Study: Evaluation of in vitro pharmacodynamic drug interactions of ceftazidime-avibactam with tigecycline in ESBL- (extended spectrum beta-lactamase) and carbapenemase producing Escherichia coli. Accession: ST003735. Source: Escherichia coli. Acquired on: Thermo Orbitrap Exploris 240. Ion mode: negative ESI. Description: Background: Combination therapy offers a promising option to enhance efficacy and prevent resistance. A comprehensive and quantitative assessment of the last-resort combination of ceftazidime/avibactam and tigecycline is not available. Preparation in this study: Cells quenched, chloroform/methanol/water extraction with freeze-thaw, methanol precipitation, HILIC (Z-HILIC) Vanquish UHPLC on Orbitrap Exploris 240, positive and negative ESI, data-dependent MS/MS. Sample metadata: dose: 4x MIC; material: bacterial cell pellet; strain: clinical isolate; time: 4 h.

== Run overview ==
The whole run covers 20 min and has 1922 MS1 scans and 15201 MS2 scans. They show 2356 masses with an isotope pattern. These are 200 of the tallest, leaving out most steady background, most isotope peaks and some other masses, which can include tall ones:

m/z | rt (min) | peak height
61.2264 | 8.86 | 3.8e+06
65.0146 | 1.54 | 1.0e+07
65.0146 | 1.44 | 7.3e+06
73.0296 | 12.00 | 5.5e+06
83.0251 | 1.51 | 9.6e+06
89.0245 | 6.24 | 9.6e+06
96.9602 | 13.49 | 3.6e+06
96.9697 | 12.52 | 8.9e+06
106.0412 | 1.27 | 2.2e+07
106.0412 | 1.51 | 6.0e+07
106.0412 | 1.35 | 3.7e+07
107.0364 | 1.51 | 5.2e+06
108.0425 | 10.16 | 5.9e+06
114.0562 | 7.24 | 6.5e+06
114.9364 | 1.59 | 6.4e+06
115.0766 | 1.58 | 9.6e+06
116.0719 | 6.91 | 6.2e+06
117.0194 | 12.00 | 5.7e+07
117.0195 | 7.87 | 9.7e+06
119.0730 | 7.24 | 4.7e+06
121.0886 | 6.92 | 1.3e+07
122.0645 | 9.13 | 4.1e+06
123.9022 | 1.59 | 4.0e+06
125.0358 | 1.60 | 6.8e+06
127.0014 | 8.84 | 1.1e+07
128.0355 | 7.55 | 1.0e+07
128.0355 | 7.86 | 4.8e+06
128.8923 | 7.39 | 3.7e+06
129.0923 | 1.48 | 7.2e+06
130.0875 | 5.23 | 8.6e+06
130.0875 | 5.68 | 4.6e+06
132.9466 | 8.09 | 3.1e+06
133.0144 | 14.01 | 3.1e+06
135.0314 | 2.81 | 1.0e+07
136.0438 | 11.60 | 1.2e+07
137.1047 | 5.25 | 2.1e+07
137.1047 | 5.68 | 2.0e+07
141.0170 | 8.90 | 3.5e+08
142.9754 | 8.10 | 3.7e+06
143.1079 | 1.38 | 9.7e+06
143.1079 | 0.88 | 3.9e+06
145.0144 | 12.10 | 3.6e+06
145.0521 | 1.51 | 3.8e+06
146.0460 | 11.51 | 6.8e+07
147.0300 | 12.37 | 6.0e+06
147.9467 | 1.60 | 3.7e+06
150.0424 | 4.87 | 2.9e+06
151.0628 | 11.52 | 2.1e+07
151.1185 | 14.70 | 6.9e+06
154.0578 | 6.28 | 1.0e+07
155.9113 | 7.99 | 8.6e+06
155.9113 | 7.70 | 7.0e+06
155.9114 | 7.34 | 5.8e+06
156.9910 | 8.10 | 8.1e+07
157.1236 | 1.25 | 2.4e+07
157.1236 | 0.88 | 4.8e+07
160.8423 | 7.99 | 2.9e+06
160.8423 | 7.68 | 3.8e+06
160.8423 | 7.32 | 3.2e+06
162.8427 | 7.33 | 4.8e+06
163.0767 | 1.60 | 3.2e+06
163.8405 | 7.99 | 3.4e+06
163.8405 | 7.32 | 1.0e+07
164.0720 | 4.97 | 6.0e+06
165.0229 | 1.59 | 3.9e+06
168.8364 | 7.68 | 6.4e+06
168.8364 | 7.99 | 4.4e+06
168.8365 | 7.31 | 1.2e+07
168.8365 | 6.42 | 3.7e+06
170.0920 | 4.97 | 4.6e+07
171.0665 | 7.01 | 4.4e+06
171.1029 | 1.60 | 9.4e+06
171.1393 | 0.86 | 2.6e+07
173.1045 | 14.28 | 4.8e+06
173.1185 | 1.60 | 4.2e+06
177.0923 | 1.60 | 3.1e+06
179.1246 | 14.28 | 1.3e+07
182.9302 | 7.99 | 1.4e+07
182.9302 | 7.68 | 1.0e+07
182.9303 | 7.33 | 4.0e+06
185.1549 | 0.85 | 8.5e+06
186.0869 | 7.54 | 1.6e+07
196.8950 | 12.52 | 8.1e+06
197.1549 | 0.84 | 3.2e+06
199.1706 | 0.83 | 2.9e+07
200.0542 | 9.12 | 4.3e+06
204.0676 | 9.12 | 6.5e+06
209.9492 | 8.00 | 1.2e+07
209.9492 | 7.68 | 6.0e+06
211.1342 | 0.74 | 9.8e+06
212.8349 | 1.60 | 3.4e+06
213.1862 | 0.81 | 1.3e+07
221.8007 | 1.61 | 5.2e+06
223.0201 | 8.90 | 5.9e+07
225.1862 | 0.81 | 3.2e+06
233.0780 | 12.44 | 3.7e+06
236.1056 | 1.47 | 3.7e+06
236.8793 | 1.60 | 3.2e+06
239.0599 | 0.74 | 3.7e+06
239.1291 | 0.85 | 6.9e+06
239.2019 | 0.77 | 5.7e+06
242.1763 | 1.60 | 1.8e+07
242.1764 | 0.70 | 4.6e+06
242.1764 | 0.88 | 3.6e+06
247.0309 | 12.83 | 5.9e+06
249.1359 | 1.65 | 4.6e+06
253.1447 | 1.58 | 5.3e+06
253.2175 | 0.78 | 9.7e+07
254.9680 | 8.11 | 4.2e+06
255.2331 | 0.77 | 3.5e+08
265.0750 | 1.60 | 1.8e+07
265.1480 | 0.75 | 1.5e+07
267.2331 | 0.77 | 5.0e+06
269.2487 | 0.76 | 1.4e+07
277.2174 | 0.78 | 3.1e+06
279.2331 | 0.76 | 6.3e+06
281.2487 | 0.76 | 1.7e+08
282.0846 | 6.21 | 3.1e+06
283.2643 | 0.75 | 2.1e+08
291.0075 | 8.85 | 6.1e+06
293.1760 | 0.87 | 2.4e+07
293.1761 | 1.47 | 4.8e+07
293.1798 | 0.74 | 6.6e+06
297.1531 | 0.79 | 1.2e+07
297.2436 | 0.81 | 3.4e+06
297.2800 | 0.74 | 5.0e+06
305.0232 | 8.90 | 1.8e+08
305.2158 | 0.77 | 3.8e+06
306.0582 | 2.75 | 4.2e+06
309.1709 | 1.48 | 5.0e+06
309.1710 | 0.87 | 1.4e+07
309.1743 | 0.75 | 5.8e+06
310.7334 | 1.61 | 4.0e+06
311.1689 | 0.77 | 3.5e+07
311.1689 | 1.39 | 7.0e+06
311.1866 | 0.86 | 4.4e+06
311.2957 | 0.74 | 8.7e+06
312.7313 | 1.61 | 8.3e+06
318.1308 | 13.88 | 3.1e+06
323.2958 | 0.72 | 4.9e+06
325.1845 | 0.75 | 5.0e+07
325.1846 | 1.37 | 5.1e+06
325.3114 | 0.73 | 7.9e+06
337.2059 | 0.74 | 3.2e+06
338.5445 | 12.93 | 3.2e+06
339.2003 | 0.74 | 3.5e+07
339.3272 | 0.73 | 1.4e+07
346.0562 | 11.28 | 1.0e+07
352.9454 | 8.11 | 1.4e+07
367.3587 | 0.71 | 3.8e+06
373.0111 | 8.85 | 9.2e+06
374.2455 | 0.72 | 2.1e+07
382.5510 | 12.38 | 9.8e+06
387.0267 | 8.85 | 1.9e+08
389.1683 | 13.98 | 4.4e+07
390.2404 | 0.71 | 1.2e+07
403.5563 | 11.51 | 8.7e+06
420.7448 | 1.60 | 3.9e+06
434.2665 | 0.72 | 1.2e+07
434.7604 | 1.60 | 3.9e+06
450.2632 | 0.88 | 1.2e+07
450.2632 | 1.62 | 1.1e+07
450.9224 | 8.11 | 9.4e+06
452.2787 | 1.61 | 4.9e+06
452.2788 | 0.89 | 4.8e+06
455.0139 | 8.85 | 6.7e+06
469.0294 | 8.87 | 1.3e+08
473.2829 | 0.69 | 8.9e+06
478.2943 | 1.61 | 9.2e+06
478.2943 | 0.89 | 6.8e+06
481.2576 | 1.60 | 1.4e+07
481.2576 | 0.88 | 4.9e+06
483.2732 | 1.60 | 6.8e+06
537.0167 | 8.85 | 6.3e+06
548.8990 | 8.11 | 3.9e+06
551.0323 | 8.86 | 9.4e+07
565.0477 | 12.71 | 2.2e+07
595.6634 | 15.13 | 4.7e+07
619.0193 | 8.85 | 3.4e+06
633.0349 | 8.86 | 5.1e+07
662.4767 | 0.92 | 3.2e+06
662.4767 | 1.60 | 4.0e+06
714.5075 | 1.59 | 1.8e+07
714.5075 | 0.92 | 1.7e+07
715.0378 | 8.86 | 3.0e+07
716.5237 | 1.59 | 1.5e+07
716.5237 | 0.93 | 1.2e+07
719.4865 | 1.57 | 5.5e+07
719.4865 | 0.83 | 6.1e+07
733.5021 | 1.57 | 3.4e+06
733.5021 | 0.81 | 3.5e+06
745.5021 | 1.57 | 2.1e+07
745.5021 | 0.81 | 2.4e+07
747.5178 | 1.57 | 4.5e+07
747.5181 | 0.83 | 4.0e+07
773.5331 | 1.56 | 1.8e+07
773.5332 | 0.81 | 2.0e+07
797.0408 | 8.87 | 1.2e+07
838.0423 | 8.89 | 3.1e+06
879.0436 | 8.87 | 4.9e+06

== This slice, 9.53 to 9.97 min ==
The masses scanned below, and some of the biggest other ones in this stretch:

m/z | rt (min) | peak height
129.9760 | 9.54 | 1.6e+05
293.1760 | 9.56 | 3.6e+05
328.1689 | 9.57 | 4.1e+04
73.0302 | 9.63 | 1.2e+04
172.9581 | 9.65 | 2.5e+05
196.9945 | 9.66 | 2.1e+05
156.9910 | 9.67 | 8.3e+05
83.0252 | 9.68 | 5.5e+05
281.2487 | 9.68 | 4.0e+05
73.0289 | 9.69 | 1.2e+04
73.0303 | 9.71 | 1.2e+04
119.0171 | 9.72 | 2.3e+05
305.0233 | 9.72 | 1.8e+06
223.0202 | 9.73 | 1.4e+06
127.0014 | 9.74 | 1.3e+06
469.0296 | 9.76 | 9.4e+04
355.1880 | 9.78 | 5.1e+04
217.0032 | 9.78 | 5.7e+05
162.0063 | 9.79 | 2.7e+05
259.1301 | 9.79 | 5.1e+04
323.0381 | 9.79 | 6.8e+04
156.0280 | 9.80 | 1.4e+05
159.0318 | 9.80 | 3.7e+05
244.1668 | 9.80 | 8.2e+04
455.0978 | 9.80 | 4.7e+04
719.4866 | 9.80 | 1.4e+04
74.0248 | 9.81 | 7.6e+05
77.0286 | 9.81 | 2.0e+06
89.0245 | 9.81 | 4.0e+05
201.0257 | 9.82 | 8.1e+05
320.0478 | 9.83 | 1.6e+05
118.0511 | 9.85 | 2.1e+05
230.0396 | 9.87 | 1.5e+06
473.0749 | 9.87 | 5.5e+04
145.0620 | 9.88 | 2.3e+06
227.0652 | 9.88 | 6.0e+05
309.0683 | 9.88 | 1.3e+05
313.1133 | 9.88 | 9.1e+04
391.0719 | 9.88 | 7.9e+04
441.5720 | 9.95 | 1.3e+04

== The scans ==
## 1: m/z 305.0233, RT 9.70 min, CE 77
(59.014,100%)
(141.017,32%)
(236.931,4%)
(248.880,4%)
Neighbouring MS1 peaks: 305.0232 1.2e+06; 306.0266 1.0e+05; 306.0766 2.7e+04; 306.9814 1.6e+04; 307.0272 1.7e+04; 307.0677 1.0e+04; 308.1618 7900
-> Probably not a sample metabolite as such: salt cluster ion, C8H12O8Na3-. A better scan would help confirm this. Confidence 0.95.

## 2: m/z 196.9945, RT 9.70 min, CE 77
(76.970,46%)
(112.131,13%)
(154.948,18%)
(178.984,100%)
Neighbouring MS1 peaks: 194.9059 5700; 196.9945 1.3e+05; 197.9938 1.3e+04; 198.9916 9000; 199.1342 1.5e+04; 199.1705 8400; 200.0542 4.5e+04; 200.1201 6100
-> Reads as inorganic or metal-containing ion. A better scan would help confirm this. Confidence 0.78.

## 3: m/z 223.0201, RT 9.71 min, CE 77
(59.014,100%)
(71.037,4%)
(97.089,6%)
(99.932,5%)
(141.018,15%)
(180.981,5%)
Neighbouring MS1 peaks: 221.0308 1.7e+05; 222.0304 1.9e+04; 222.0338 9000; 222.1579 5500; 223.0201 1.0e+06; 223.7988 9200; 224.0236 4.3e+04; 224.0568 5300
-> Probably not a sample metabolite as such: salt cluster ion, C6H9O6Na2-. Confidence 0.97.

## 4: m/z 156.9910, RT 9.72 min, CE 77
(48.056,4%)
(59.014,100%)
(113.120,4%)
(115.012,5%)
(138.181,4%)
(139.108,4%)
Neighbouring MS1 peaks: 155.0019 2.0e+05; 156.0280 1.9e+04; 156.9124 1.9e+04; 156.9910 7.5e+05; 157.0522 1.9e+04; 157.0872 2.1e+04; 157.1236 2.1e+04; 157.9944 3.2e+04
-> Precursor loses H3PO4 to 59.014.

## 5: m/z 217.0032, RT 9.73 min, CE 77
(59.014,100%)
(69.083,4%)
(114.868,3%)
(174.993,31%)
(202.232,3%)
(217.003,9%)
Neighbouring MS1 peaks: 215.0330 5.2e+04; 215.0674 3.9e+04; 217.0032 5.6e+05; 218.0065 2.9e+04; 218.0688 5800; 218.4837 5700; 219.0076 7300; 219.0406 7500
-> Precursor loses C2H2O to 174.993.

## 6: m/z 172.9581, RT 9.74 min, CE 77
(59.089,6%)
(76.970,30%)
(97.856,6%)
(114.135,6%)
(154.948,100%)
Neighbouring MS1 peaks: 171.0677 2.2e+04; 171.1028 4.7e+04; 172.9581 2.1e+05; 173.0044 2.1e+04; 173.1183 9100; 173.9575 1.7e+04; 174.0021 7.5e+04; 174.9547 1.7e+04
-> Reads as inorganic or metal-containing ion. Confidence 0.65.

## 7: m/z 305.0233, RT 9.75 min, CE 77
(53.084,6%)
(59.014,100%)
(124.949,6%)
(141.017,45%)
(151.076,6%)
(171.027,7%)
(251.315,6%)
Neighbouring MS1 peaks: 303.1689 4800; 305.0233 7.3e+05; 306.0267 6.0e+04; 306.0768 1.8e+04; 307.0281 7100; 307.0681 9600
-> Probably not a sample metabolite as such: salt cluster ion, C8H12O8Na3-. A better scan would help confirm this. Confidence 0.95.

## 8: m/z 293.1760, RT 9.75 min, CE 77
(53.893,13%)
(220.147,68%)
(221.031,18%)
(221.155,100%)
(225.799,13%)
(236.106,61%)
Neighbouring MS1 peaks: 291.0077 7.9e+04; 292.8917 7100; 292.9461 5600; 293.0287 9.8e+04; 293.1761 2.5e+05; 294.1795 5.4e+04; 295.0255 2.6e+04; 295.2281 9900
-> Formula candidates: C17H25O4- 0.89.

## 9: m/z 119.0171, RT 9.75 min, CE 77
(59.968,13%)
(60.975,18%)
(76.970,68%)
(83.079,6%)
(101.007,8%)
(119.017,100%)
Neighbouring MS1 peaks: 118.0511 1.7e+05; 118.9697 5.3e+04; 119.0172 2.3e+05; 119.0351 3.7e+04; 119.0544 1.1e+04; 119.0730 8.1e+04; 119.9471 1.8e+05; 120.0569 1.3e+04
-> Precursor loses H2O to 101.007, C3H6 to 76.970. Tentative composition C4H7O2S-. Confidence 0.51.

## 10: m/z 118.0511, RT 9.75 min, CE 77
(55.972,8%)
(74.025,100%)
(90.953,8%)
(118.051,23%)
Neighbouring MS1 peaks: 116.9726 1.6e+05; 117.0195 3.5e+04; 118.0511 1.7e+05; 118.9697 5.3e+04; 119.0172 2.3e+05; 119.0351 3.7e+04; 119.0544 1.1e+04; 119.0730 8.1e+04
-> Likely formula C4H9NO3 ([M-H]-, ion C4H8NO3-). A better scan would help confirm this. Confidence 0.91.
Possible structures for C4H9NO3 [M-H]- (probability):
threonine, CC(O)C(N)C(=O)O, p=0.32
O-methylserine, COCC(N)C(=O)O, p=0.12
none of these, p=0.56

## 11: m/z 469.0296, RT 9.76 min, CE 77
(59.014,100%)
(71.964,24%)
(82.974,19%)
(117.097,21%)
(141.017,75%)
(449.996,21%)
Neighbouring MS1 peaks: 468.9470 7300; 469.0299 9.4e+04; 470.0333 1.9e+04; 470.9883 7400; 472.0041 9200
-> Probably not a sample metabolite as such: salt cluster ion, C12H18O12Na5-. A better scan would help confirm this. Confidence 0.90.

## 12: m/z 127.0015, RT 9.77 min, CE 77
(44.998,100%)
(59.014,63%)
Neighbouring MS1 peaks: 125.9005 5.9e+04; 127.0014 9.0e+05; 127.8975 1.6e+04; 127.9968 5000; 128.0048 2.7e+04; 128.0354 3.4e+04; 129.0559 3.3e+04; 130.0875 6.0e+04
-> Probably not a sample metabolite as such: salt cluster ion, C3H4O4Na-. A better scan would help confirm this. Confidence 0.95.

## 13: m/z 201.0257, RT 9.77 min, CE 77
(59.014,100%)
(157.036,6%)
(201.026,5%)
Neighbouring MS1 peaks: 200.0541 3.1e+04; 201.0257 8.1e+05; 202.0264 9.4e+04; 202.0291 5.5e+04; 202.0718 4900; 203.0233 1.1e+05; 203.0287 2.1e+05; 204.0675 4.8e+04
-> Formula candidates: C5H13O4S2- 0.11.

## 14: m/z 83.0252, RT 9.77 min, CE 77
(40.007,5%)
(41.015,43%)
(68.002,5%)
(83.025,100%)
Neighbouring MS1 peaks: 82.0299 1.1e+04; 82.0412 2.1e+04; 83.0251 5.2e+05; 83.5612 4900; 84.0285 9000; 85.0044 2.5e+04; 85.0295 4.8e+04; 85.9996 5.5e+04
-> Likely formula C3H4N2O ([M-H]-, ion C3H3N2O-). Confidence 0.99.
Possible structures for C3H4N2O [M-H]- (probability):
N-cyanoacetamide, CC(=O)NC#N, p=0.43
none of these, p=0.57

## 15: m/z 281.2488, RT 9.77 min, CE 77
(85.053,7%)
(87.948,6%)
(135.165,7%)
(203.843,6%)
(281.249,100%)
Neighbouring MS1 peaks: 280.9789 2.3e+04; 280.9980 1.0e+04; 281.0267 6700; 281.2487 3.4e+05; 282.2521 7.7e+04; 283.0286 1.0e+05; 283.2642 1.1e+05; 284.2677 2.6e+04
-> The ion is C18H33O2-.

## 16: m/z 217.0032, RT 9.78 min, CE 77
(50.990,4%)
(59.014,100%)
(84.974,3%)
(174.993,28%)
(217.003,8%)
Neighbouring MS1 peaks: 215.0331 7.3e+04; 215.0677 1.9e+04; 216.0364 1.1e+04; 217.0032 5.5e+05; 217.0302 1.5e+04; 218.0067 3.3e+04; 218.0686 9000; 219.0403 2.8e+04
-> Precursor loses C2H2O to 174.993. Formula candidates: C4H11O6P2- 0.18.

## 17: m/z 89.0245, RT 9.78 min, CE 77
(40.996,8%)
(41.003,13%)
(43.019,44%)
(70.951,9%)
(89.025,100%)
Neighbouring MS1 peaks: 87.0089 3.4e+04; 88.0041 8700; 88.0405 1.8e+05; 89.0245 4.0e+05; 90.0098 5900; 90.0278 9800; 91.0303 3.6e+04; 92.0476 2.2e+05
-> The ion is C3H5O3-. Confidence 1.00.

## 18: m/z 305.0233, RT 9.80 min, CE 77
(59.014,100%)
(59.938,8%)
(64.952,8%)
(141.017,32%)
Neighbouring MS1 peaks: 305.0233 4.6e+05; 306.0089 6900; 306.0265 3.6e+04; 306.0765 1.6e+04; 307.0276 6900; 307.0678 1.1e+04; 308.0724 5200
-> Probably not a sample metabolite as such: salt cluster ion, C8H12O8Na3-. Confidence 0.97.

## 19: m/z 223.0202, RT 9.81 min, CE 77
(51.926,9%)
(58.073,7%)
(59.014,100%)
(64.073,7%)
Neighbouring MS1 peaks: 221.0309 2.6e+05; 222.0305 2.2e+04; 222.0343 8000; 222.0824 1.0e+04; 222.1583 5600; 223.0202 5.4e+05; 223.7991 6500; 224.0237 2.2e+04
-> Probably not a sample metabolite as such: salt cluster ion, C6H9O6Na2-. A better scan would help confirm this. Confidence 0.95.

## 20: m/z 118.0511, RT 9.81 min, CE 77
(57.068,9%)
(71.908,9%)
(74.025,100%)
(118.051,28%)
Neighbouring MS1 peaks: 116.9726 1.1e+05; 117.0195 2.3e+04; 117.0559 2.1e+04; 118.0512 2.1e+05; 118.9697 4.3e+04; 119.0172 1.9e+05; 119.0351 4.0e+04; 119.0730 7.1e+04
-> Likely formula C4H9NO3 ([M-H]-, ion C4H8NO3-). Confidence 0.98.
Possible structures for C4H9NO3 [M-H]- (probability):
threonine, CC(O)C(N)C(=O)O, p=0.36
O-methylserine, COCC(N)C(=O)O, p=0.14
none of these, p=0.50

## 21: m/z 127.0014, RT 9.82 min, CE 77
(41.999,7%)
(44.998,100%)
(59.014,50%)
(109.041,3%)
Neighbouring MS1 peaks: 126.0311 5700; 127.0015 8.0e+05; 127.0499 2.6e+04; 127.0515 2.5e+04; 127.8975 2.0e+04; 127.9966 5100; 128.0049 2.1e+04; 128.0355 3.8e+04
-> Probably not a sample metabolite as such: salt cluster ion, C3H4O4Na-. Confidence 0.97.

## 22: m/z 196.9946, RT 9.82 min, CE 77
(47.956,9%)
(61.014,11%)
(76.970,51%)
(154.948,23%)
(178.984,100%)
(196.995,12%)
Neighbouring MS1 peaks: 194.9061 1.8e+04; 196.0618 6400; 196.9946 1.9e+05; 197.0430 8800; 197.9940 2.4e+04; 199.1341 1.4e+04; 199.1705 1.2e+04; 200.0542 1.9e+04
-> Reads as inorganic or metal-containing ion. A better scan would help confirm this. Confidence 0.78.

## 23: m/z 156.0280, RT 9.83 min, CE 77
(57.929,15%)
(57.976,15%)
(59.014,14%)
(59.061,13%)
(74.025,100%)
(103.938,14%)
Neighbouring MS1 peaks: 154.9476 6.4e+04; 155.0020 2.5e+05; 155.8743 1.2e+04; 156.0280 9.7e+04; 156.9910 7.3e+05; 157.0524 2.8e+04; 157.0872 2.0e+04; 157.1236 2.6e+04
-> Tentative composition C4H7NNaO4-. Another ion of the same compound would help confirm this. Confidence 0.78.

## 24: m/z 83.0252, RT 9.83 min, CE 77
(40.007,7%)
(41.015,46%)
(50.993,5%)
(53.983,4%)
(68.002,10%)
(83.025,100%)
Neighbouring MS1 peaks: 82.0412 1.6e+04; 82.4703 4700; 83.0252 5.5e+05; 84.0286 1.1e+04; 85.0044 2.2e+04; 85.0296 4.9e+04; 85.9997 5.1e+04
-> Likely formula C3H4N2O ([M-H]-, ion C3H3N2O-). Confidence 0.98.
Possible structures for C3H4N2O [M-H]- (probability):
N-cyanoacetamide, CC(=O)NC#N, p=0.43
none of these, p=0.57

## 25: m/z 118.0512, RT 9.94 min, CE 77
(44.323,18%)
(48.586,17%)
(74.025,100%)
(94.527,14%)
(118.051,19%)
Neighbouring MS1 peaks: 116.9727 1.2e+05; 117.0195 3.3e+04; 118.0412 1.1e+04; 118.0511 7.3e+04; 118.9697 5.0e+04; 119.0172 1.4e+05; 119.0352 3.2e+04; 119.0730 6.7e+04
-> Likely formula C4H9NO3 ([M-H]-, ion C4H8NO3-). A better scan would help confirm this. Confidence 0.91.
Possible structures for C4H9NO3 [M-H]- (probability):
threonine, CC(O)C(N)C(=O)O, p=0.32
O-methylserine, COCC(N)C(=O)O, p=0.12
none of these, p=0.56

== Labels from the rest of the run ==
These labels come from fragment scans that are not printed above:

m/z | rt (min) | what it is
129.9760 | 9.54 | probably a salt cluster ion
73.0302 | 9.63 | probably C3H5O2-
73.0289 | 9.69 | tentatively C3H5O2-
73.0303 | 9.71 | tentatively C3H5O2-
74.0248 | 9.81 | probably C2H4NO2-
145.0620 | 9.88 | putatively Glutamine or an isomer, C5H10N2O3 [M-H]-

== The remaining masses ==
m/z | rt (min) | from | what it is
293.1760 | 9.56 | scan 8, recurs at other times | unassigned (perhaps background, or a peak's tail)
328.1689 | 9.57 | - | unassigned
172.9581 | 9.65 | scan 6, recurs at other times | probably an inorganic or metal-containing ion (perhaps background, or a peak's tail)
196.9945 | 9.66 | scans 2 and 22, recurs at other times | probably an inorganic or metal-containing ion (perhaps background, or a peak's tail)
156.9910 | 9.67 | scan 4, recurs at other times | unassigned (perhaps background, or a peak's tail)
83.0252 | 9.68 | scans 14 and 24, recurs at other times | probably C3H4N2O [M-H]- (perhaps background, or a peak's tail)
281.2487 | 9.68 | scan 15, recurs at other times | probably C18H33O2- (perhaps background, or a peak's tail)
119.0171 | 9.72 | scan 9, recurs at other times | tentatively C4H7O2S- (perhaps background, or a peak's tail)
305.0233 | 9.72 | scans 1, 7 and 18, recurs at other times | probably a salt cluster ion (perhaps background, or a peak's tail)
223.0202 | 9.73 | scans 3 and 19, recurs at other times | probably a salt cluster ion (perhaps background, or a peak's tail)
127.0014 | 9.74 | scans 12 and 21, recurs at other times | probably a salt cluster ion (perhaps background, or a peak's tail)
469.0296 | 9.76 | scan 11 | probably a salt cluster ion
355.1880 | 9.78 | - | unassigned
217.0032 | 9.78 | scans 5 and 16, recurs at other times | unassigned (perhaps background, or a peak's tail)
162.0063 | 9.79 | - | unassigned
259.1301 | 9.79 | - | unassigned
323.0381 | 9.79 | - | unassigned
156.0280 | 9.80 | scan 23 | tentatively C4H7NNaO4-
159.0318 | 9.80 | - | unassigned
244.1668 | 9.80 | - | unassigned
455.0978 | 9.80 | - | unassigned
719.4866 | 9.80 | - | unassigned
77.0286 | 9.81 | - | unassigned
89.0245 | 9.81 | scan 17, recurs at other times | C3H5O3- (perhaps background, or a peak's tail)
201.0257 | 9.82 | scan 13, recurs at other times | unassigned (perhaps background, or a peak's tail)
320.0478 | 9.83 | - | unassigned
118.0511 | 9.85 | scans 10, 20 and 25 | probably C4H9NO3 [M-H]-
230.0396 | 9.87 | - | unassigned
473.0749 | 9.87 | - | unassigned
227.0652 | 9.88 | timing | probably [M-H+CH3COONa]- of the molecule that gives 145.0620 (putatively Glutamine or an isomer)
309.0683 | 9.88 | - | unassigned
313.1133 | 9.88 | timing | probably [2M+Na-2H]- of the molecule that gives 145.0620 (putatively Glutamine or an isomer)
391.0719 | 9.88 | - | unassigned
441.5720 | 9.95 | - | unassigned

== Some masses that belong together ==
- At 9.88 min, 3 masses probably come from one molecule, putatively Glutamine or an isomer (C5H10N2O3): 145.0620 [M-H]-, 227.0652 [M-H+CH3COONa]- and 313.1133 [2M+Na-2H]-.